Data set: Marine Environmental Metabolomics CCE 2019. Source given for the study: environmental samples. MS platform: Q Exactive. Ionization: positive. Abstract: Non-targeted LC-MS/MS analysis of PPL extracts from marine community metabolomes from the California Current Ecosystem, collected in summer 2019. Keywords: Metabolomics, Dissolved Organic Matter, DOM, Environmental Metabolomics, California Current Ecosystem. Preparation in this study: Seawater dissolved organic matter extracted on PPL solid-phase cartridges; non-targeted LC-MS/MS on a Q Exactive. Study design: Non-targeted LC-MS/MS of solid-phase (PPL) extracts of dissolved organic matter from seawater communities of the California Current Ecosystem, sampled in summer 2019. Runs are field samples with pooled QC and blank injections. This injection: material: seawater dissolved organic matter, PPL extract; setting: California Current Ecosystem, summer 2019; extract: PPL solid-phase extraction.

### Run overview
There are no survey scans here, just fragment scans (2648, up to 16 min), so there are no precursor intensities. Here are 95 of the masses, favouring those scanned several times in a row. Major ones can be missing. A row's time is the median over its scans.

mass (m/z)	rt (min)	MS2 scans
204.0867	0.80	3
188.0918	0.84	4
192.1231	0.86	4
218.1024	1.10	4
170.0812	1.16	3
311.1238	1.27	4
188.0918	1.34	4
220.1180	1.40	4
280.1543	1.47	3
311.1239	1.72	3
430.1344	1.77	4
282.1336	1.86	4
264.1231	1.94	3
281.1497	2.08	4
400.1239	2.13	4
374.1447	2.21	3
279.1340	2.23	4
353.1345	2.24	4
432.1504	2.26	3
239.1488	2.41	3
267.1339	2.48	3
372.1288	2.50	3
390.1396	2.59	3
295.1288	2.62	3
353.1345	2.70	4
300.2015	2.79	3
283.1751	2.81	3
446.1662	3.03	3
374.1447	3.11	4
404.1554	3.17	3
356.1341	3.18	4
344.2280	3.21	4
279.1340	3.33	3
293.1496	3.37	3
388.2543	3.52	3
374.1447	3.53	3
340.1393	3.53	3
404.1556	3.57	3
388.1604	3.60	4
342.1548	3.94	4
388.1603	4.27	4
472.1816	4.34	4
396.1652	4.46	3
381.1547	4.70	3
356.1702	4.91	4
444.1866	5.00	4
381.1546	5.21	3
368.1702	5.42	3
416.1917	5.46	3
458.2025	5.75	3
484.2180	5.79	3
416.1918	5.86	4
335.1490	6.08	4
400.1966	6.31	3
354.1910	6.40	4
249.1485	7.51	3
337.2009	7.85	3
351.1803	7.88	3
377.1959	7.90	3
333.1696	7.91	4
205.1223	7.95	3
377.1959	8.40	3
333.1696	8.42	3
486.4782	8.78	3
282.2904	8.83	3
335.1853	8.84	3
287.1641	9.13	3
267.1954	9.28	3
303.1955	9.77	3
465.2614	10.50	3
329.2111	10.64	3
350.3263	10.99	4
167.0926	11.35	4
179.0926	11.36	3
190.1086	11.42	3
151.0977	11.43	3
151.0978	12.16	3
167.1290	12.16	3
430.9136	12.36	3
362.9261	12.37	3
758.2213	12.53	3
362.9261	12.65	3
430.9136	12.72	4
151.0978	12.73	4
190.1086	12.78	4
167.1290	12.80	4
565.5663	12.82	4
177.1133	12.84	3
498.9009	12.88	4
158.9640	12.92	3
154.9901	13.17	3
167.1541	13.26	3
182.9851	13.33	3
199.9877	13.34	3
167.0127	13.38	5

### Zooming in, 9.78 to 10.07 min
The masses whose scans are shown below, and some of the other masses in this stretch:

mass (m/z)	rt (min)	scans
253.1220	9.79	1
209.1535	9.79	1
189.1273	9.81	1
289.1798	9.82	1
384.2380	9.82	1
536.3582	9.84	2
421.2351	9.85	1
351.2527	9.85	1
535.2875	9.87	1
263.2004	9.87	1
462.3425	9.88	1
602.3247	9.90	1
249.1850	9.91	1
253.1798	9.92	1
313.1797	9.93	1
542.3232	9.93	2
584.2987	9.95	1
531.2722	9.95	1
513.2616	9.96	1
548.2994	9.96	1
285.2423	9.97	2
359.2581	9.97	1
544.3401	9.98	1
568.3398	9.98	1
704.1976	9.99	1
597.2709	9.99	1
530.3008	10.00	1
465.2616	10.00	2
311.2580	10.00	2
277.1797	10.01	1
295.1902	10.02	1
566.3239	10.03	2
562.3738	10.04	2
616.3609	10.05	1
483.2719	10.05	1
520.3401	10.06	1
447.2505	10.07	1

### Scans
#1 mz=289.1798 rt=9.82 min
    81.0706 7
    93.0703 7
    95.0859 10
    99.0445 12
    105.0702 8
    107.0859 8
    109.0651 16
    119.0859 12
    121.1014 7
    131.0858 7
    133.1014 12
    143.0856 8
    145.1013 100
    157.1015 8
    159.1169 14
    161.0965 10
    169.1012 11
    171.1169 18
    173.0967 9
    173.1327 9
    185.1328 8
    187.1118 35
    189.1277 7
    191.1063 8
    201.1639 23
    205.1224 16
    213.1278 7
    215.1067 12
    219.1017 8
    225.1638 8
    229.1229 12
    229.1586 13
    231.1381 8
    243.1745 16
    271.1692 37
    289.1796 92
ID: Fragment formulas: 271.1692 C18H23O2+, 201.1639 C15H21+, 187.1118 C13H15O+, 171.1169 C13H15+. Ion formula C18H25O3+; adduct and structure open. Estimated probability 1.00.

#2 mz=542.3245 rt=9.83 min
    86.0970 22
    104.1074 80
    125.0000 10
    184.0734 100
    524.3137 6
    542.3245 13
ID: Fragment formulas: 524.3137 C28H47NO6P+, 184.0734 C5H15NO4P+, 125.0000 C2H6O4P+, 104.1074 C5H14NO+, 86.0970 C5H12N+. lysophosphatidylcholine; LPC 20:5; C28H48NO7P; [M+H]+. The chain is known only by its carbons and double bonds.

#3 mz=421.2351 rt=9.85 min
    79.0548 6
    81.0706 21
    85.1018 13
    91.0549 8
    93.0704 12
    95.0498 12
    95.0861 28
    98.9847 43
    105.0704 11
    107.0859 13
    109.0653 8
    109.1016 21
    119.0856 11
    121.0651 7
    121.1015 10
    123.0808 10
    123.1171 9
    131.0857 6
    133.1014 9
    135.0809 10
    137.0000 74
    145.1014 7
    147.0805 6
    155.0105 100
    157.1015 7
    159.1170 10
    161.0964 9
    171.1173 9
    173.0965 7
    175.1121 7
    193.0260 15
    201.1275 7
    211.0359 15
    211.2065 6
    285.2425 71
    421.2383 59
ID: Peaks explained: 285.2425 C17H33O3+, 155.0105 C3H8O5P+, 137.0000 C3H6O4P+. Tentatively the lipid LPG 14:0 (C20H41O9P, [M+H-2H2O]+). Estimated probability 0.51.

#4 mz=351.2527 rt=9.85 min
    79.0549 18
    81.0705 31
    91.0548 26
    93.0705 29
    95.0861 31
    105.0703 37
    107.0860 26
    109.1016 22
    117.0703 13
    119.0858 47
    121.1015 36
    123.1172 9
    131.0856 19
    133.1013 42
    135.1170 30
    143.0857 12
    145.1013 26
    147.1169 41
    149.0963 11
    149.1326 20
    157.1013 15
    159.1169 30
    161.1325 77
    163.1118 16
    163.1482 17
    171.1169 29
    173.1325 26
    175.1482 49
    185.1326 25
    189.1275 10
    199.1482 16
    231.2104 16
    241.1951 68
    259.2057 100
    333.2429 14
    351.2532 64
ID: Neutral losses: H2O to 333.2429. Fragment formulas: 259.2057 C18H27O+, 161.1325 C12H17+. Probably MG 18:4, C21H34O4, as [M+H]+. Estimated probability 0.72.

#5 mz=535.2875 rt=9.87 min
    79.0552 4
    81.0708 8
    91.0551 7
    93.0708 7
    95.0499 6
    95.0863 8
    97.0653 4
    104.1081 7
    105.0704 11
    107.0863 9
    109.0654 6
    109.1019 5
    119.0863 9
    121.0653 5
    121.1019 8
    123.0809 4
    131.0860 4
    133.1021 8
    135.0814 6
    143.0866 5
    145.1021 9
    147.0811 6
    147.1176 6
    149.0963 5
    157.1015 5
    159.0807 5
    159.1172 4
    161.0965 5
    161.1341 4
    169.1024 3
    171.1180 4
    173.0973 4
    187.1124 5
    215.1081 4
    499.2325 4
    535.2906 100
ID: Ion C27H44NaO9+, likely [M+Na]+ of C27H44O9; structure open. This ion alone may not settle the call. Estimated probability 0.79.

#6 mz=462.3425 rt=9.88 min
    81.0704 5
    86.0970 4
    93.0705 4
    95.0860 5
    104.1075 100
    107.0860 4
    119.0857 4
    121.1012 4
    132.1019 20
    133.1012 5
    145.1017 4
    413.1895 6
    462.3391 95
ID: Tentative formulas, best first: C24H48NO7+, score 0.69. Assuming C24H48NO7+: peaks explained: 107.0860 C8H11+, 95.0860 C7H11+, 93.0705 C7H9+, 81.0704 C6H9+.

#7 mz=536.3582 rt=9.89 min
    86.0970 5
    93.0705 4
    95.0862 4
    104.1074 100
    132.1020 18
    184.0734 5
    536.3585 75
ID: Fragments: 132.1020 C6H14NO2+, 104.1074 C5H14NO+, 95.0862 C7H11+, 86.0970 C5H12N+. [M+H]+ of C30H49NO7; probably LDGCC 20:5, CCC=CCC=CCC=CCC=CCC=CCCCC(=O)OCC(O)COC(OCC[N+](C)(C)C)C(=O)[O-] or a near isomer. Estimated probability 0.77.
Structure candidates for C30H49NO7 [M+H]+, most likely first: LDGCC 20:5, CCC=CCC=CCC=CCC=CCC=CCCCC(=O)OCC(O)COC(OCC[N+](C)(C)C)C(=O)[O-], p=24%; not listed, p=76%

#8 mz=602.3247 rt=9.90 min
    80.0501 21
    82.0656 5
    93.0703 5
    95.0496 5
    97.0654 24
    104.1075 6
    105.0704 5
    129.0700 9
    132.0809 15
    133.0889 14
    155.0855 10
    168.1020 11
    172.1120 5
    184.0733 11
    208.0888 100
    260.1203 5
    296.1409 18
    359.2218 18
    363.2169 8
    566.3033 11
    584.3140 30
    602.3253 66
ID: Tentative formulas, best first: C33H49NO7P+, score 0.80; C34H49ClNO6+, score 0.11. If right, neutral C33H48NO7P, [M+H]+. Assuming C33H49NO7P+: peaks explained: 584.3140 C33H47NO6P+, 132.0809 C9H10N+, 97.0654 C6H9O+, 80.0501 C5H6N+.

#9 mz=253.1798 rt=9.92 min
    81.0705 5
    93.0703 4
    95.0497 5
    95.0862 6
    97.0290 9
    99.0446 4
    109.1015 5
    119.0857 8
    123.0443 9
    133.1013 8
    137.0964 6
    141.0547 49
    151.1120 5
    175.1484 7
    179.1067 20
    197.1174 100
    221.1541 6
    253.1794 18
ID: Assigned product ions: 197.1174 C11H17O3+, 179.1067 C11H15O2+, 141.0547 C7H9O3+. Ion formula C15H25O3+; adduct and structure open. Possibly formed in the source. Estimated probability 1.00.

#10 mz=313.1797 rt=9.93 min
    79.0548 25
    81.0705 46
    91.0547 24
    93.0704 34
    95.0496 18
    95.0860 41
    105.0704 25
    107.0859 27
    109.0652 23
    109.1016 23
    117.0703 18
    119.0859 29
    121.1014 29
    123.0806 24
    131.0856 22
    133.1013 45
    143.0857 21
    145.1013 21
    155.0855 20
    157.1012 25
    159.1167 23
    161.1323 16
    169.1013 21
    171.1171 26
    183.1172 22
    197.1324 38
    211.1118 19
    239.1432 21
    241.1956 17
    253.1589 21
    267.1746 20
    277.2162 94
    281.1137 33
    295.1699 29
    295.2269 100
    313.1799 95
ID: Neutral losses: H2O to 295.1699, CH2O2 to 267.1746, C2H4O2 to 253.1589. Fragments: 295.1699 C20H23O2+, 197.1324 C15H17+, 119.0859 C9H11+, 95.0860 C7H11+, 93.0704 C7H9+, 81.0705 C6H9+. Ion formula C20H25O3+; adduct and structure open. Estimated probability 1.00.

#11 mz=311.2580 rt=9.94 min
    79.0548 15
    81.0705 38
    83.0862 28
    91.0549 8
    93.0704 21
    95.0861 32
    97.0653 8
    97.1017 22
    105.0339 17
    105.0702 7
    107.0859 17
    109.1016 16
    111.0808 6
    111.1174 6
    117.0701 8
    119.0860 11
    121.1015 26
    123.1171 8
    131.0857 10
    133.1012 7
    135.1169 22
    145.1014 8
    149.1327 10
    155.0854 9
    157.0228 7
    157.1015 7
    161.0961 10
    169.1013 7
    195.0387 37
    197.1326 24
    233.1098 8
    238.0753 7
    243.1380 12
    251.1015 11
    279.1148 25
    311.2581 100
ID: Assigned ions: 95.0861 C7H11+, 81.0705 C6H9+. Ion formula C19H35O3+; adduct and structure open. Estimated probability 0.99.

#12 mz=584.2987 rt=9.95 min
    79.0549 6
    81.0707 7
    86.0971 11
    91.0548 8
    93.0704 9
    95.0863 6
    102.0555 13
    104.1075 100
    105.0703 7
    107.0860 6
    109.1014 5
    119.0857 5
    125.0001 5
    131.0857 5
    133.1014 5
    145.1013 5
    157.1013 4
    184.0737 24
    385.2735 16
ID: Best ion formula, uncertain: C29H47NO9P+. A better scan would help confirm this. Estimated probability 0.81.

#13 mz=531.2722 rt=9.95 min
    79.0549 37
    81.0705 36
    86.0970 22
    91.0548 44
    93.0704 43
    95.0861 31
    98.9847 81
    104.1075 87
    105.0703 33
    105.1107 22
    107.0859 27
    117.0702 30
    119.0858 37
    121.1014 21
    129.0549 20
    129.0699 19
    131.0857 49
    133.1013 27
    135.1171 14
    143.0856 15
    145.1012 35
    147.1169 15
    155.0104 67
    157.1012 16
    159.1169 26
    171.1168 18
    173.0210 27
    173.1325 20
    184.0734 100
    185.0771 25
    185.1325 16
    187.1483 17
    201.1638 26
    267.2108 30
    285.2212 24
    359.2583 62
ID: Low-mass fragments fit 131.0857 C10H11+, 119.0858 C9H11+, 104.1075 C5H14NO+, 93.0704 C7H9+, 91.0548 C7H7+.

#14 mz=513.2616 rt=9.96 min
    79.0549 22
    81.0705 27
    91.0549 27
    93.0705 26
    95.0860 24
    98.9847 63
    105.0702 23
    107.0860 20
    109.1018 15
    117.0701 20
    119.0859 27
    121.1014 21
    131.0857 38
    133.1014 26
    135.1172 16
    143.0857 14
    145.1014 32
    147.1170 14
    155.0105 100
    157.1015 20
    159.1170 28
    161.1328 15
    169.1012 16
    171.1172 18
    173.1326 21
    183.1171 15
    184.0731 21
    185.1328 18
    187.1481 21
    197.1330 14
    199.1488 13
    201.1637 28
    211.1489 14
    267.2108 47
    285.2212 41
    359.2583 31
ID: Fragments: 267.2108 C20H27+, 155.0105 C3H8O5P+, 98.9847 H4O4P+. Best ion formula, uncertain: C26H42O8P+. Estimated probability 0.78.

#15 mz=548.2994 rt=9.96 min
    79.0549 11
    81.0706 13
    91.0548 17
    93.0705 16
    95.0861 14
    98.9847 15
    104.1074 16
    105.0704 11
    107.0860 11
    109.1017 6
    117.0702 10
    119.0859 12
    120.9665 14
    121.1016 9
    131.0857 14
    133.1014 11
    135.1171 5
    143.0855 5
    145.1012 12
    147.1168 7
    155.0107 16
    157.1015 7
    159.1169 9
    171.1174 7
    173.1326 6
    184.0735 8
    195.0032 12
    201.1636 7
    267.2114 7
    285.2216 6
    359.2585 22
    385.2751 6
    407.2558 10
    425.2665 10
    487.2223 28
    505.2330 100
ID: Low-mass fragments fit 131.0857 C10H11+, 104.1074 C5H14NO+, 95.0861 C7H11+, 93.0705 C7H9+, 91.0548 C7H7+.

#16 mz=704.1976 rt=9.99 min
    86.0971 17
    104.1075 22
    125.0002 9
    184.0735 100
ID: Low-mass fragments fit 104.1075 C5H14NO+, 86.0971 C5H12N+.

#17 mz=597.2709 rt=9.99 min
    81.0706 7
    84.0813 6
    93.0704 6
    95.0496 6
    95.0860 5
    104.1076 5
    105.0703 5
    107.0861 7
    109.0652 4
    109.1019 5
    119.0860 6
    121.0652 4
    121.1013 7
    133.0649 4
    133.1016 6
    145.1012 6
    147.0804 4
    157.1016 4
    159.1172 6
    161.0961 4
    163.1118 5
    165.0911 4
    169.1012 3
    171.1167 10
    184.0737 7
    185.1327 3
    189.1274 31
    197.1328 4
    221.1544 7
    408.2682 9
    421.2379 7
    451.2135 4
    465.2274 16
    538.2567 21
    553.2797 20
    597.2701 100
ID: Neutral losses: C6H10O4 to 451.2135. Low-mass fragments fit 119.0860 C9H11+, 107.0861 C8H11+, 93.0704 C7H9+, 84.0813 C5H10N+, 81.0706 C6H9+.

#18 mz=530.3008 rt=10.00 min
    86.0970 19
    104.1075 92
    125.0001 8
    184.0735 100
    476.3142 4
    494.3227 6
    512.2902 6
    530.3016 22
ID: Low-mass fragments fit 104.1075 C5H14NO+, 86.0970 C5H12N+.

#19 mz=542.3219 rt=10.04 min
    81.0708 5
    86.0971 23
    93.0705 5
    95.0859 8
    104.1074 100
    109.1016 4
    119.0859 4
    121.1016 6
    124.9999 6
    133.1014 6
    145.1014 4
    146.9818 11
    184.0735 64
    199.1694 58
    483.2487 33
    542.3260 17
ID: Tentatively the lipid LPC 18:2 (C26H50NO7P, [M+Na]+). Estimated probability 0.67.

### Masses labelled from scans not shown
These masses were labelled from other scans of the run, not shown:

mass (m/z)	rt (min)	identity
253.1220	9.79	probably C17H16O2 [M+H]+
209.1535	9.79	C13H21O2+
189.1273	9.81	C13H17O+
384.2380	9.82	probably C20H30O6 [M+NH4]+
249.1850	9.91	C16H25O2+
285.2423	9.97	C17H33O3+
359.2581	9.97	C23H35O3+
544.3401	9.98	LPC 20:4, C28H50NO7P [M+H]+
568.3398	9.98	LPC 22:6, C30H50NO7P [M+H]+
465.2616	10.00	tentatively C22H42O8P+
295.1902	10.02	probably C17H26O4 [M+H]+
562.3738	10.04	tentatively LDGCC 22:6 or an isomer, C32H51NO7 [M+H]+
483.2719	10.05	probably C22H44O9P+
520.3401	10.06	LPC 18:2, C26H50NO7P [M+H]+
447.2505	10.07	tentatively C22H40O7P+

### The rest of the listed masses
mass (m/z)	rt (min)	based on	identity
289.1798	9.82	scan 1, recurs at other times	C18H25O3+ (perhaps background, or a peak's tail)
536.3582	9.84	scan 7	likely LDGCC 20:5 or an isomer, C30H49NO7 [M+H]+
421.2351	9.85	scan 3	tentatively LPG 14:0, C20H41O9P [M+H-2H2O]+
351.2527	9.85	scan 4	likely MG 18:4, C21H34O4 [M+H]+
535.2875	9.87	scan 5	probably C27H44O9 [M+Na]+
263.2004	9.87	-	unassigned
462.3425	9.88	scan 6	unassigned
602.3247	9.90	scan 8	unassigned
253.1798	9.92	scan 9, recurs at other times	C15H25O3+ (perhaps background, or a peak's tail)
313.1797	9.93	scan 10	C20H25O3+
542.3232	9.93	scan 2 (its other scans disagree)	LPC 20:5, C28H48NO7P [M+H]+
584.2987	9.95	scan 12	tentatively C29H47NO9P+
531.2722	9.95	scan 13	unassigned
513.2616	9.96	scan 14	tentatively C26H42O8P+
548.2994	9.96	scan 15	unassigned
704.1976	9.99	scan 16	unassigned
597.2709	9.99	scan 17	unassigned
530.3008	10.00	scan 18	unassigned
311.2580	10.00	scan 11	C19H35O3+
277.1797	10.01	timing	probably [M+H-H2O]+ of the molecule that gives 295.1902 (C17H26O4)
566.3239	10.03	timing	probably [M+Na]+ of the molecule that gives 544.3401 (LPC 20:4)
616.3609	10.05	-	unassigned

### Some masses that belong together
- At 9.98 min, 2 masses probably come from one molecule, LPC 20:4 (C28H50NO7P): 544.3401 [M+H]+ and 566.3239 [M+Na]+.
- At 10.02 min, 2 masses probably come from one molecule, C17H26O4: 295.1902 [M+H]+ and 277.1797 [M+H-H2O]+.